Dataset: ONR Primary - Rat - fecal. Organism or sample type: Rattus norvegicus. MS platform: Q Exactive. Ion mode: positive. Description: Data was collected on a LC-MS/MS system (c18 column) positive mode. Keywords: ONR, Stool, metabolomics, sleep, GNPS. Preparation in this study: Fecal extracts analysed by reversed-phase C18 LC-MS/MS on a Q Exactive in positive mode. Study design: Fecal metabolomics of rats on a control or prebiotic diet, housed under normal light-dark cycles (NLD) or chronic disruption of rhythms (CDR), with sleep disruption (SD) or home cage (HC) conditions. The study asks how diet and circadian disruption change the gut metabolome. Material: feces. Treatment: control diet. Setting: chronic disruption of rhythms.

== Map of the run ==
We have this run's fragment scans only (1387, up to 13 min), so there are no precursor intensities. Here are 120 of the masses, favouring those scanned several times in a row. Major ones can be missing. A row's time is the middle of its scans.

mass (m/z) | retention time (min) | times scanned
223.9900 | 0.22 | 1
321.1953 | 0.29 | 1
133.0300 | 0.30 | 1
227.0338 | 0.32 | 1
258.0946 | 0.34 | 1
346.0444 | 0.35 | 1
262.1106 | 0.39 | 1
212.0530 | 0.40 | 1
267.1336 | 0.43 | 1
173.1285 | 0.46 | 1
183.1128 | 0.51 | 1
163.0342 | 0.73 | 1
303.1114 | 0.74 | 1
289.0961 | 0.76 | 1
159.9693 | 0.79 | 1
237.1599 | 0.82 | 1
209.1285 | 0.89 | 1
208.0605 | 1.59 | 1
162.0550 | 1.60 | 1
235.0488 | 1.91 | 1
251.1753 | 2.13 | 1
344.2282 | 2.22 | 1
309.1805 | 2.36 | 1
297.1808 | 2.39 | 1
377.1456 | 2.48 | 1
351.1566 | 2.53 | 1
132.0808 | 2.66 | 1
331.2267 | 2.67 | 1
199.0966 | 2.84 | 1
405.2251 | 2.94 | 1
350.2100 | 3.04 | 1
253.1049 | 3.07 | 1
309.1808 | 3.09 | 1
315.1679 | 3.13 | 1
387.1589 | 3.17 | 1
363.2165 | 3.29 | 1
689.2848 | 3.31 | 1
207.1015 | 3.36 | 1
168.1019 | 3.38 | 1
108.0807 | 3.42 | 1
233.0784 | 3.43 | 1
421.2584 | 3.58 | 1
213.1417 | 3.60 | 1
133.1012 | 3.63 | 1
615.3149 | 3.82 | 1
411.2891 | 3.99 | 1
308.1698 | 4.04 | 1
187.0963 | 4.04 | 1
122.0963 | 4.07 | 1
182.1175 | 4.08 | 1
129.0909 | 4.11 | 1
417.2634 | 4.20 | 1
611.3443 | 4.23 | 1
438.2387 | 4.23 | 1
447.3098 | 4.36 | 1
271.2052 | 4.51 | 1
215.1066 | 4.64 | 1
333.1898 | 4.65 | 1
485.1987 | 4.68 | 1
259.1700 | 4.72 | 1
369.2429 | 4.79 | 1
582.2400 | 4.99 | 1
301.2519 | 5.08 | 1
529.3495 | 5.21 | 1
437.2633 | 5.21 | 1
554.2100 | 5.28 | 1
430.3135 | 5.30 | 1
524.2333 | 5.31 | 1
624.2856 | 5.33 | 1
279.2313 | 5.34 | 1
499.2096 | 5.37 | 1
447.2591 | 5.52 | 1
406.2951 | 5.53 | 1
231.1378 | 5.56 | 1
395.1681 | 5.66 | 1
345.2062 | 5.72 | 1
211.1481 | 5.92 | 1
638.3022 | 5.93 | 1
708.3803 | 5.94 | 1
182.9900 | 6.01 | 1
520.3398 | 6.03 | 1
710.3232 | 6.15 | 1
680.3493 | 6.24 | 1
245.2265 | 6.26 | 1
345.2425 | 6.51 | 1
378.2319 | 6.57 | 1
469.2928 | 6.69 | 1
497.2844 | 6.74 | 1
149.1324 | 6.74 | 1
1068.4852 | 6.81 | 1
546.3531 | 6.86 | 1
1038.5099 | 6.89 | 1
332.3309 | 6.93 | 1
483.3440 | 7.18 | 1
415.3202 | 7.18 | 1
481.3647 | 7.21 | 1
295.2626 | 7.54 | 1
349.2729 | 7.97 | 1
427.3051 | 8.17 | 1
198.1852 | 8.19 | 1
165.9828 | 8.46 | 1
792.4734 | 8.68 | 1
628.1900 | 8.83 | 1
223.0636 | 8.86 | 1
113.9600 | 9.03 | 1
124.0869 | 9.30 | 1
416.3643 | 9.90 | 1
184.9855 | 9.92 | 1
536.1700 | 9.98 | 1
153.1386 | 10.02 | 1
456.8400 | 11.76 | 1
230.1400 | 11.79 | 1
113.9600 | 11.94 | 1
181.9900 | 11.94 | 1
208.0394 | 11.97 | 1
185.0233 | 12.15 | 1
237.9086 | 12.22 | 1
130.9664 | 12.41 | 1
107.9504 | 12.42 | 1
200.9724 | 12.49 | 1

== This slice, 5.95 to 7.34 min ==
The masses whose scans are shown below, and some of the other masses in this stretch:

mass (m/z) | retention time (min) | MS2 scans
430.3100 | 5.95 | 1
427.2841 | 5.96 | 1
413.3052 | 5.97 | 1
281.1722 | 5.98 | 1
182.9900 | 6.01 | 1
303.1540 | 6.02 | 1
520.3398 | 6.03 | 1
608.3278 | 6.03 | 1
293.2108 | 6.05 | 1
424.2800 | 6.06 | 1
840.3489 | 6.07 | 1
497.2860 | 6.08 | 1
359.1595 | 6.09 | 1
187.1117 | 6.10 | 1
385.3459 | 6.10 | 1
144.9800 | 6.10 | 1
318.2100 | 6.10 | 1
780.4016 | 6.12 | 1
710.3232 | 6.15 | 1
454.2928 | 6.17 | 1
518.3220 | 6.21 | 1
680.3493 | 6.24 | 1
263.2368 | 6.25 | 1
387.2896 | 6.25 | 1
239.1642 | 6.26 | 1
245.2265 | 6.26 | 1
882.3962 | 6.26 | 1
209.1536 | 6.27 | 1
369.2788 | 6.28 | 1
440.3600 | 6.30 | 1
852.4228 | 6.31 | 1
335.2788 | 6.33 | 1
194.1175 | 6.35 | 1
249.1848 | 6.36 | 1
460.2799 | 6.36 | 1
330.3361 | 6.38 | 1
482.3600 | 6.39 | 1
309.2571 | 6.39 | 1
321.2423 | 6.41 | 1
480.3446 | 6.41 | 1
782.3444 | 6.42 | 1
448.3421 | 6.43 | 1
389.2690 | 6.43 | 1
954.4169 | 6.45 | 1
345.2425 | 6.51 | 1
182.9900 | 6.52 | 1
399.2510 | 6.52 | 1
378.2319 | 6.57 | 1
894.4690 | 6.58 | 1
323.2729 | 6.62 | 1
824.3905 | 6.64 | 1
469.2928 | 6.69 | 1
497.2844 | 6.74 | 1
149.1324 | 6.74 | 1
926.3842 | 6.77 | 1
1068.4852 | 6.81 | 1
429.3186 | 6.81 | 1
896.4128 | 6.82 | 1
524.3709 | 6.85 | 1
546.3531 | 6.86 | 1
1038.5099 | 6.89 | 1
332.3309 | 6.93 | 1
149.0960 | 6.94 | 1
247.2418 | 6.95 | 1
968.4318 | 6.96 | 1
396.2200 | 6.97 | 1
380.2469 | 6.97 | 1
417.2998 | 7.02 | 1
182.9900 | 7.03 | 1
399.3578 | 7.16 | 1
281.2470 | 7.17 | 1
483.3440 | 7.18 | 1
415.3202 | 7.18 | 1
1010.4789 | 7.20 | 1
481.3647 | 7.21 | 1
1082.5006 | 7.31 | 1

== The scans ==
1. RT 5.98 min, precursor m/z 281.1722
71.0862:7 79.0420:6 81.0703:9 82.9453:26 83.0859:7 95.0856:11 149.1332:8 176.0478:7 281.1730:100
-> Ion formula probably C14H26NaO4+. Estimated probability 0.62.
Candidates for C14H26O4 [M+Na]+, with the chance of each:
  Tetradecanedioic acid, O=C(O)CCCCCCCCCCCCC(=O)O: 0.49
  none of these: 0.51
Annotated peaks:
  71.0862 C5H11+
  81.0703 C6H9+
  83.0859 C6H11+ (loss of C8H15NaO4)
  95.0856 C7H11+ (loss of C7H15NaO4)
  149.1332 C11H17+
  281.1730 C14H26NaO4+ precursor

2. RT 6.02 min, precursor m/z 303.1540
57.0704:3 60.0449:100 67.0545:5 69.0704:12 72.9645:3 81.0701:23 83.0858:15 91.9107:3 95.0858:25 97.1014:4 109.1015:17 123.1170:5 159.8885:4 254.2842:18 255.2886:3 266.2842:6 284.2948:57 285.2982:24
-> By mass alone: 109.1015 C8H13+, 95.0858 C7H11+, 83.0858 C6H11+, 81.0701 C6H9+, 69.0704 C5H9+, 67.0545 C5H7+, 60.0449 C2H6NO+.

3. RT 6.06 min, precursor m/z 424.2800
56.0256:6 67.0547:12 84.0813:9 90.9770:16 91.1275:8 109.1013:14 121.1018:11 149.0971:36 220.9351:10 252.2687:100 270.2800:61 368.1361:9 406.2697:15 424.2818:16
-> Likely formula C20H42NO6P ([M+H]+, ion C20H43NO6P+). Estimated probability 0.83.
Annotated peaks:
  67.0547 C5H7+
  84.0813 C5H10N+
  109.1013 C8H13+
  121.1018 C9H13+
  149.0971 C10H13O+
  252.2687 C17H34N+ (loss of C3H9O6P)
  270.2800 C17H36NO+ (loss of C3H7O5P)
  424.2818 C20H43NO6P+ precursor

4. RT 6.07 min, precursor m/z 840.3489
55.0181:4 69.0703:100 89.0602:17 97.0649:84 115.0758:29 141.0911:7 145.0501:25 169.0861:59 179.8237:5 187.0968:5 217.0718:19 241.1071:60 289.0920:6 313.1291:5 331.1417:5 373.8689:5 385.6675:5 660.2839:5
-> By mass alone: 141.0911 C8H13O2+, 115.0758 C6H11O2+, 97.0649 C6H9O+, 89.0602 C4H9O2+, 69.0703 C5H9+. Possible markers: 89.0602 (polyethylene glycol unit).

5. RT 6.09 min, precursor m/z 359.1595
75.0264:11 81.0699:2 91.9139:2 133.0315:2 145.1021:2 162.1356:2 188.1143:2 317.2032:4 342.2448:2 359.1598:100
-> Ion formula probably C18H20N6NaO+. Another ion of the same compound would help confirm this.

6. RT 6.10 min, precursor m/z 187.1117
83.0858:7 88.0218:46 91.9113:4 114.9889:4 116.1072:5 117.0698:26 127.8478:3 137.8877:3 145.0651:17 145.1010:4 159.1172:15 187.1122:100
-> The ion is C13H15O+. Estimated probability 0.99.
Annotated peaks:
  83.0858 C6H11+ (loss of C7H4O)
  117.0698 C9H9+ (loss of C4H6O)
  145.0651 C10H9O+ (loss of C3H6)
  145.1010 C11H13+ (loss of C2H2O)
  159.1172 C12H15+ (loss of CO)
  187.1122 C13H15O+ precursor

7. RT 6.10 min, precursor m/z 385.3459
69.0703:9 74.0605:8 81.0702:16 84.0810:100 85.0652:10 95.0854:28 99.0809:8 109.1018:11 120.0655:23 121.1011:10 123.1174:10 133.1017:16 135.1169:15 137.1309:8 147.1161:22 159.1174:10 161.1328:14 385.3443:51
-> By mass alone: 161.1328 C12H17+, 159.1174 C12H15+, 135.1169 C10H15+, 133.1017 C10H13+, 123.1174 C9H15+, 121.1011 C9H13+, 120.0655 C4H10NO3+, 109.1018 C8H13+, 99.0809 C6H11O+, 95.0854 C7H11+, 85.0652 C5H9O+, 84.0810 C5H10N+, 81.0702 C6H9+, 74.0605 C3H8NO+, 69.0703 C5H9+. Possible markers: 84.0810 (lysine or pipecolate immonium).

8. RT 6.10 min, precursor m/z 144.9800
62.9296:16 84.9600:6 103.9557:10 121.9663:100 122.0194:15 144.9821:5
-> Likely inorganic or metal-containing ion. Estimated probability 0.80.

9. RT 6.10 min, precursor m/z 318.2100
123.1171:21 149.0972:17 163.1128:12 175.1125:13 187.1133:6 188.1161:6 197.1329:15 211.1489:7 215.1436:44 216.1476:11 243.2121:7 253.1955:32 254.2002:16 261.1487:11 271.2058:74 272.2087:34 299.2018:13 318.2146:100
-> By mass alone: 123.1171 C9H15+.

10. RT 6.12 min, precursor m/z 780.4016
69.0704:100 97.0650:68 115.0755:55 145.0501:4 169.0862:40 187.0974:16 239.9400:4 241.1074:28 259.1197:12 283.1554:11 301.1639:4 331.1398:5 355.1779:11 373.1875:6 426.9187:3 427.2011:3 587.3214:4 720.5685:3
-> By mass alone: 115.0755 C6H11O2+, 97.0650 C6H9O+, 69.0704 C5H9+.

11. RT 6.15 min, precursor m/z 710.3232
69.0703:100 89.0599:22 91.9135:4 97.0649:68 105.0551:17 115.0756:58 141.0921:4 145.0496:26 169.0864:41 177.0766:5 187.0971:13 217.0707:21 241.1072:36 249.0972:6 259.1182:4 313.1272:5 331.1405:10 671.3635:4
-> Tentative formulas, best first: C31H52NO17+ 0.86. If right, neutral C31H48O17, [M+NH4]+. Assuming C31H52NO17+: fragments: 331.1405 C15H23O8+, 313.1272 C15H21O7+, 259.1182 C12H19O6+, 249.0972 C10H17O7+, 241.1072 C12H17O5+, 217.0707 C9H13O6+, 187.0971 C9H15O4+, 177.0766 C7H13O5+, 169.0864 C9H13O3+, 145.0496 C6H9O4+, 115.0756 C6H11O2+, 105.0551 C4H9O3+, 97.0649 C6H9O+, 89.0599 C4H9O2+, 69.0703 C5H9+.

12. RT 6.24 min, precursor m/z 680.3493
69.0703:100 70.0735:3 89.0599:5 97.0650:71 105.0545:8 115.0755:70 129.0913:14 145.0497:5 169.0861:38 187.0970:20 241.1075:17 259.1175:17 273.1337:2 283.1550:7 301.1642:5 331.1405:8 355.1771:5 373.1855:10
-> Tentative formulas, best first: C31H54NO15+ 0.66. If right, neutral C31H50O15, [M+NH4]+. Assuming C31H54NO15+: assigned product ions: 373.1855 C18H29O8+, 355.1771 C18H27O7+, 331.1405 C15H23O8+, 301.1642 C15H25O6+, 283.1550 C15H23O5+, 259.1175 C12H19O6+, 241.1075 C12H17O5+, 187.0970 C9H15O4+, 169.0861 C9H13O3+, 145.0497 C6H9O4+, 129.0913 C7H13O2+, 115.0755 C6H11O2+, 105.0545 C4H9O3+, 97.0650 C6H9O+, 89.0599 C4H9O2+, 69.0703 C5H9+.

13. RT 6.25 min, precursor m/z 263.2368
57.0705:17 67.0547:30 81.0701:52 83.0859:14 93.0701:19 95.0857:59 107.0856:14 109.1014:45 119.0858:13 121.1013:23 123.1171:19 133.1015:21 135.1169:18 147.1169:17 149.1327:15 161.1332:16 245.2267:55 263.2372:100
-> The ion is C18H31O+. Estimated probability 1.00.
Annotated peaks:
  57.0705 C4H9+
  67.0547 C5H7+ (loss of C13H24O)
  81.0701 C6H9+ (loss of C12H22O)
  83.0859 C6H11+ (loss of C12H20O)
  93.0701 C7H9+ (loss of C11H22O)
  95.0857 C7H11+ (loss of C11H20O)
  107.0856 C8H11+ (loss of C10H20O)
  109.1014 C8H13+ (loss of C10H18O)
  119.0858 C9H11+ (loss of C9H20O)
  121.1013 C9H13+ (loss of C9H18O)
  123.1171 C9H15+ (loss of C9H16O)
  133.1015 C10H13+ (loss of C8H18O)
  135.1169 C10H15+ (loss of C8H16O)
  147.1169 C11H15+ (loss of C7H16O)
  149.1327 C11H17+ (loss of C7H14O)
  161.1332 C12H17+ (loss of C6H14O)
  245.2267 C18H29+ (loss of H2O)
  263.2372 C18H31O+ precursor

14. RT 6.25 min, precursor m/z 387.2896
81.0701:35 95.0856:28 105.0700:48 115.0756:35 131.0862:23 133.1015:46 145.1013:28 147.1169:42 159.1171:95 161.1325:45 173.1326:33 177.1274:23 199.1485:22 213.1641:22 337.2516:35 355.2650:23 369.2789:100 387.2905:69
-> Likely COC(=O)CCC(C)C1CCC2C3C(O)C(O)C4CC(O)CCC4(C)C3CCC12C or a close isomer (C25H42O5, [M+H-2H2O]+). Estimated probability 0.83. Class: Steroids and steroid derivatives.
Candidates, with the chance of each:
  COC(=O)CCC(C)C1CCC2C3C(O)C(O)C4CC(O)CCC4(C)C3CCC12C as [M+H-2H2O]+: 0.11
  COC(=O)CCC(C)C1CCC2C3C(O)CC4(O)CC(O)CCC4(C)C3CCC12C as [M+H-2H2O]+: 0.08
  COC(=O)CCC(C)C1CCC2C3CC(=O)C4CC(O)CCC4(C)C3CCC12C as [M+H-H2O]+: 0.04
  none of these: 0.77
Annotated peaks:
  81.0701 C6H9+
  95.0856 C7H11+
  105.0700 C8H9+
  115.0756 C6H11O2+
  131.0862 C10H11+
  133.1015 C10H13+
  145.1013 C11H13+
  147.1169 C11H15+
  159.1171 C12H15+
  161.1325 C12H17+
  173.1326 C13H17+
  177.1274 C12H17O+
  199.1485 C15H19+ (loss of C10H20O3)
  213.1641 C16H21+ (loss of C9H18O3)
  337.2516 C24H33O+
  355.2650 C24H35O2+ (loss of CH4O)
  369.2789 C25H37O2+ (loss of H2O)
  387.2905 C25H39O3+ precursor

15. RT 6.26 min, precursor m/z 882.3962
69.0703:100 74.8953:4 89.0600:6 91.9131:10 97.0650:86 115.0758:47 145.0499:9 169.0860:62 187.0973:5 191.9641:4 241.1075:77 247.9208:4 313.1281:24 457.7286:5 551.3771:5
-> By mass alone: 145.0499 C6H9O4+, 115.0758 C6H11O2+, 97.0650 C6H9O+, 89.0600 C4H9O2+, 69.0703 C5H9+.

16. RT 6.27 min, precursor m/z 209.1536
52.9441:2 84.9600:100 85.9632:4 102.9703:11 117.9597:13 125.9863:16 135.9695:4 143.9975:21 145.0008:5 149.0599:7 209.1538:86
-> The ion is C13H21O2+. A better scan would help confirm this. Some main peaks are unassigned, so the spectrum may be mixed.

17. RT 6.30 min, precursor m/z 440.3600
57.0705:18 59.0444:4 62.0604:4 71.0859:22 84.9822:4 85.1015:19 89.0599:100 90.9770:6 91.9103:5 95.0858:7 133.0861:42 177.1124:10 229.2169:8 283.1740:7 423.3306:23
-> [M+NH4]+ of C22H46O7; a weak lead is CCCCCCCCCCOCCOCCOCCOCCOCCOCCO or something close to it. Estimated probability 0.63. Class: Organooxygen compounds.
Annotated peaks:
  57.0705 C4H9+
  71.0859 C5H11+
  85.1015 C6H13+
  89.0599 C4H9O2+
  95.0858 C7H11+
  133.0861 C6H13O3+
  177.1124 C8H17O4+
  229.2169 C14H29O2+
  423.3306 C22H47O7+ (loss of NH3)

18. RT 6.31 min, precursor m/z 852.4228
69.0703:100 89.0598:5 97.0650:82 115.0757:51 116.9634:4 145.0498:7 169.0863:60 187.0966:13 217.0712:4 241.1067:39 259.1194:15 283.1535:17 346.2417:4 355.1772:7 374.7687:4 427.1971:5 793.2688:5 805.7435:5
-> By mass alone: 145.0498 C6H9O4+, 115.0757 C6H11O2+, 97.0650 C6H9O+, 89.0598 C4H9O2+, 69.0703 C5H9+.

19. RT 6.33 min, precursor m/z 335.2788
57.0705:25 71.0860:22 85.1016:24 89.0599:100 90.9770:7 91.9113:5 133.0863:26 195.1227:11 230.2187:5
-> [M+H]+ of C18H38O5; a weak lead is 2-[2-[2-(2-decoxyethoxy)ethoxy]ethoxy]ethanol, CCCCCCCCCCOCCOCCOCCOCCO or something close to it. Estimated probability 0.69. Class: Organooxygen compounds.
Annotated peaks:
  57.0705 C4H9+
  71.0860 C5H11+
  85.1016 C6H13+
  195.1227 C8H19O5+ (loss of C10H20)

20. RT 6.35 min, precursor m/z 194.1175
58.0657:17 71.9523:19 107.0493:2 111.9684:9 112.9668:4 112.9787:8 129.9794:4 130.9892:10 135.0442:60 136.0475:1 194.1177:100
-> Likely formula C11H16NO2 ([M]+, ion C11H16NO2+). Estimated probability 0.81.
Candidates for C11H16NO2 [M]+, with the chance of each:
  (4-carboxyphenyl)methyl-trimethylazanium, C[N+](C)(C)Cc1ccc(C(=O)O)cc1: 0.48
  (3-carboxyphenyl)methyl-trimethylazanium, C[N+](C)(C)Cc1cccc(C(=O)O)c1: 0.03
  none of these: 0.49
Annotated peaks:
  58.0657 C3H8N+ (loss of C8H8O2)
  135.0442 C8H7O2+ (loss of C3H9N)
  194.1177 C11H16NO2+ precursor

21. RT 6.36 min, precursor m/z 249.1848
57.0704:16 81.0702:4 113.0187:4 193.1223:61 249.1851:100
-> [M+H]+ of C16H24O2; best candidate, uncertain: 3',5'-Bis(tert-butyl)-4'-hydroxyacetophenone, CC(=O)c1cc(C(C)(C)C)c(O)c(C(C)(C)C)c1. Estimated probability 0.57.
Candidates for C16H24O2 [M+H]+, with the chance of each:
  3',5'-Bis(tert-butyl)-4'-hydroxyacetophenone, CC(=O)c1cc(C(C)(C)C)c(O)c(C(C)(C)C)c1: 0.57
  4-tert-butyl-2,2,6,7-tetramethyl-3H-1-benzofuran-5-ol, Cc1c(C)c2c(c(C(C)(C)C)c1O)CC(C)(C)O2: 0.10
  4-tert-butyl-3-methoxy-2-(3-methylbut-2-enyl)phenol, COc1c(C(C)(C)C)ccc(O)c1CC=C(C)C: 0.10
  none of these: 0.23
Annotated peaks:
  57.0704 C4H9+ (loss of C12H16O2)
  81.0702 C6H9+ (loss of C10H16O2)
  193.1223 C12H17O2+ (loss of C4H8)
  249.1851 C16H25O2+ precursor

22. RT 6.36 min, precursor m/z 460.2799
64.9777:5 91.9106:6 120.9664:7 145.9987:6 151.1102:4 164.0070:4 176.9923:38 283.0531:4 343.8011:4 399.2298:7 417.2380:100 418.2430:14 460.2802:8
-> Probably LPE O-16:1, C21H44NO6P, as [M+Na]+. Another ion of the same compound would help confirm this. Estimated probability 0.87.
Annotated peaks:
  145.9987 C2H6NNaO3P+
  176.9923 C3H7NaO5P+
  417.2380 C19H39NaO6P+ (loss of C2H5N)
  460.2802 C21H44NNaO6P+ precursor

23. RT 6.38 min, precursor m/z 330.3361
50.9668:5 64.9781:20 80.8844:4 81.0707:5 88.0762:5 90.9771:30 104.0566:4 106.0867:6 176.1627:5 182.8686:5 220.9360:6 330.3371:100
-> Ion formula probably C20H44NO2+. A better scan would help confirm this.

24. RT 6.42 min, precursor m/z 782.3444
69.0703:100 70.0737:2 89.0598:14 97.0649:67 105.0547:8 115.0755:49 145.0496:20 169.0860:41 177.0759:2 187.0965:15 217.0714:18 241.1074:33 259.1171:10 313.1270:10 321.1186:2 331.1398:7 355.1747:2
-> By mass alone: 115.0755 C6H11O2+, 105.0547 C4H9O3+, 97.0649 C6H9O+, 89.0598 C4H9O2+, 69.0703 C5H9+.

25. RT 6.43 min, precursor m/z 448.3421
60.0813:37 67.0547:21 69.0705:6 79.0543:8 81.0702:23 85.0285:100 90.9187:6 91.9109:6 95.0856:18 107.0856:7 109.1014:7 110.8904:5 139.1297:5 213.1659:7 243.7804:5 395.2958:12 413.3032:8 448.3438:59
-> The ion is C27H46NO4+. Estimated probability 1.00.
Annotated peaks:
  60.0813 C3H10N+
  67.0547 C5H7+
  69.0705 C5H9+
  79.0543 C6H7+
  81.0702 C6H9+
  85.0285 C4H5O2+
  95.0856 C7H11+
  107.0856 C8H11+
  109.1014 C8H13+
  395.2958 C27H39O2+ (loss of 2 H2O + NH3)
  448.3438 C27H46NO4+ precursor

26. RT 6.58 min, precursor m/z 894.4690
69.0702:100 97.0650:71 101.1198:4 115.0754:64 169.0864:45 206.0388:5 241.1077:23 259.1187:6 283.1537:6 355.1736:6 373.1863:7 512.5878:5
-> By mass alone: 115.0754 C6H11O2+, 97.0650 C6H9O+, 69.0702 C5H9+.

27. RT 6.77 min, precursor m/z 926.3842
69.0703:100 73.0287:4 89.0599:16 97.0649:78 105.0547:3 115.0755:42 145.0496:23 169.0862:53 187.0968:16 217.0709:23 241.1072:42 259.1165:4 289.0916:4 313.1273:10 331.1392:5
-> By mass alone: 115.0755 C6H11O2+, 97.0649 C6H9O+, 89.0599 C4H9O2+, 69.0703 C5H9+. Possible markers: 89.0599 (polyethylene glycol unit).

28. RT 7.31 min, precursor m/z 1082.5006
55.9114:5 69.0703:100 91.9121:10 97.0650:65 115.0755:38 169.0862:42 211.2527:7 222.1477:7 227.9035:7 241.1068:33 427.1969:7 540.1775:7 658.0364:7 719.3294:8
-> By mass alone: 115.0755 C6H11O2+, 97.0650 C6H9O+, 69.0703 C5H9+.

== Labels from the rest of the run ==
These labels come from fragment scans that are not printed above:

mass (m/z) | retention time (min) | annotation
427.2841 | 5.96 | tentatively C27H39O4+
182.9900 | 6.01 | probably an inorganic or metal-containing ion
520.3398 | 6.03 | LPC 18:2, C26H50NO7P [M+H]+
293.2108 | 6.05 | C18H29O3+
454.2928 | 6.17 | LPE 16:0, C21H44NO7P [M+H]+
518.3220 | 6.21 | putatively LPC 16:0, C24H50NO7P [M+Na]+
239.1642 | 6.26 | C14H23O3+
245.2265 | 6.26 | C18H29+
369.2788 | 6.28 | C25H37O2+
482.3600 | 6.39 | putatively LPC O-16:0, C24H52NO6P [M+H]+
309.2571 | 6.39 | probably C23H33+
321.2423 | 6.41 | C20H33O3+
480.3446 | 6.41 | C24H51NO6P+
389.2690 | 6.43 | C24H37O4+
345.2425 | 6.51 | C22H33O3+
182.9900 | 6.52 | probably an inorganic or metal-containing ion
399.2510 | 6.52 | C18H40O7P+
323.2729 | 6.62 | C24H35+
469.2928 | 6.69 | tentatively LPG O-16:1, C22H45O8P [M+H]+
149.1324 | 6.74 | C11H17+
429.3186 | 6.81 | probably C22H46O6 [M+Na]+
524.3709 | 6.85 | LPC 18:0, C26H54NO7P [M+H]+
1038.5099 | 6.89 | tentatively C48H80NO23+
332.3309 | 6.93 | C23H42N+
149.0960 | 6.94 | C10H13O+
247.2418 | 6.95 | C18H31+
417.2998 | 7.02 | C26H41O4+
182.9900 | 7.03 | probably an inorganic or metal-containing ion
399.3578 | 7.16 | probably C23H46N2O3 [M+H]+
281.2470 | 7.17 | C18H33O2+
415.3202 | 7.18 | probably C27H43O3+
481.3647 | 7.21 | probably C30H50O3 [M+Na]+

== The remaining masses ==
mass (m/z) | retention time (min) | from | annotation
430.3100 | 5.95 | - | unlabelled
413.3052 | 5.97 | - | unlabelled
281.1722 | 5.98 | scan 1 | tentatively C14H26NaO4+
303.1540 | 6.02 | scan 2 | unlabelled
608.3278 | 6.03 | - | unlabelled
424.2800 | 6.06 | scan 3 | probably C20H42NO6P [M+H]+
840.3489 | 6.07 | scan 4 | unlabelled
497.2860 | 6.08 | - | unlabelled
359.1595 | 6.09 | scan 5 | tentatively C18H20N6NaO+
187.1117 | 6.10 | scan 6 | C13H15O+
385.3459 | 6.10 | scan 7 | unlabelled
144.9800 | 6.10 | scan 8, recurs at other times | probably an inorganic or metal-containing ion (perhaps background, or a peak's tail)
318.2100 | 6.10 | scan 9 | unlabelled
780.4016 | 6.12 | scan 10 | unlabelled
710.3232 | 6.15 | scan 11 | unlabelled
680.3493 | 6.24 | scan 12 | unlabelled
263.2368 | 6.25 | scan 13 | C18H31O+
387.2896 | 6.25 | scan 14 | likely COC(=O)CCC(C)C1CCC2C3C(O)C(O)C4CC(O)CCC4(C)C3CCC12C or an isomer, C25H42O5 [M+H-2H2O]+
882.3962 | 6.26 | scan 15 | unlabelled
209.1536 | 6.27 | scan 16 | probably C13H21O2+ (the spectrum may be mixed)
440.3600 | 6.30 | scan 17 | tentatively CCCCCCCCCCOCCOCCOCCOCCOCCOCCO or an isomer, C22H46O7 [M+NH4]+, usually a lab contaminant
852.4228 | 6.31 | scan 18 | unlabelled
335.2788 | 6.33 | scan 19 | tentatively 2-[2-[2-(2-decoxyethoxy)ethoxy]ethoxy]ethanol or an isomer, C18H38O5 [M+H]+, usually a lab contaminant
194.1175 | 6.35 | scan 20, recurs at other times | probably C11H16NO2 [M]+ (perhaps background, or a peak's tail)
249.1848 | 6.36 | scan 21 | tentatively 3',5'-Bis(tert-butyl)-4'-hydroxyacetophenone, C16H24O2 [M+H]+, usually a lab contaminant
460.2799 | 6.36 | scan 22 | likely LPE O-16:1, C21H44NO6P [M+Na]+
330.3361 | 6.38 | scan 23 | tentatively C20H44NO2+
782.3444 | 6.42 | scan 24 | unlabelled
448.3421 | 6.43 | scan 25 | C27H46NO4+
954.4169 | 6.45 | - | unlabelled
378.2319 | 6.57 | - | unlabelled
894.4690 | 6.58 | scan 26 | unlabelled
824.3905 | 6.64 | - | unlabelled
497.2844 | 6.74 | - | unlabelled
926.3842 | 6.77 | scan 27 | unlabelled
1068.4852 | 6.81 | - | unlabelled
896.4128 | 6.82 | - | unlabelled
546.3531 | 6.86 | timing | probably [M+Na]+ of the molecule that gives 524.3709 (LPC 18:0)
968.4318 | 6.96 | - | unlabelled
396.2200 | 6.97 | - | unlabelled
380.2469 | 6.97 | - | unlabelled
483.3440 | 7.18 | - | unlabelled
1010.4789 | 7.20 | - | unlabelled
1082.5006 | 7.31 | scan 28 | unlabelled

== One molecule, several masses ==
- At 6.85 min, 2 masses probably come from one molecule, LPC 18:0 (C26H54NO7P): 524.3709 [M+H]+ and 546.3531 [M+Na]+.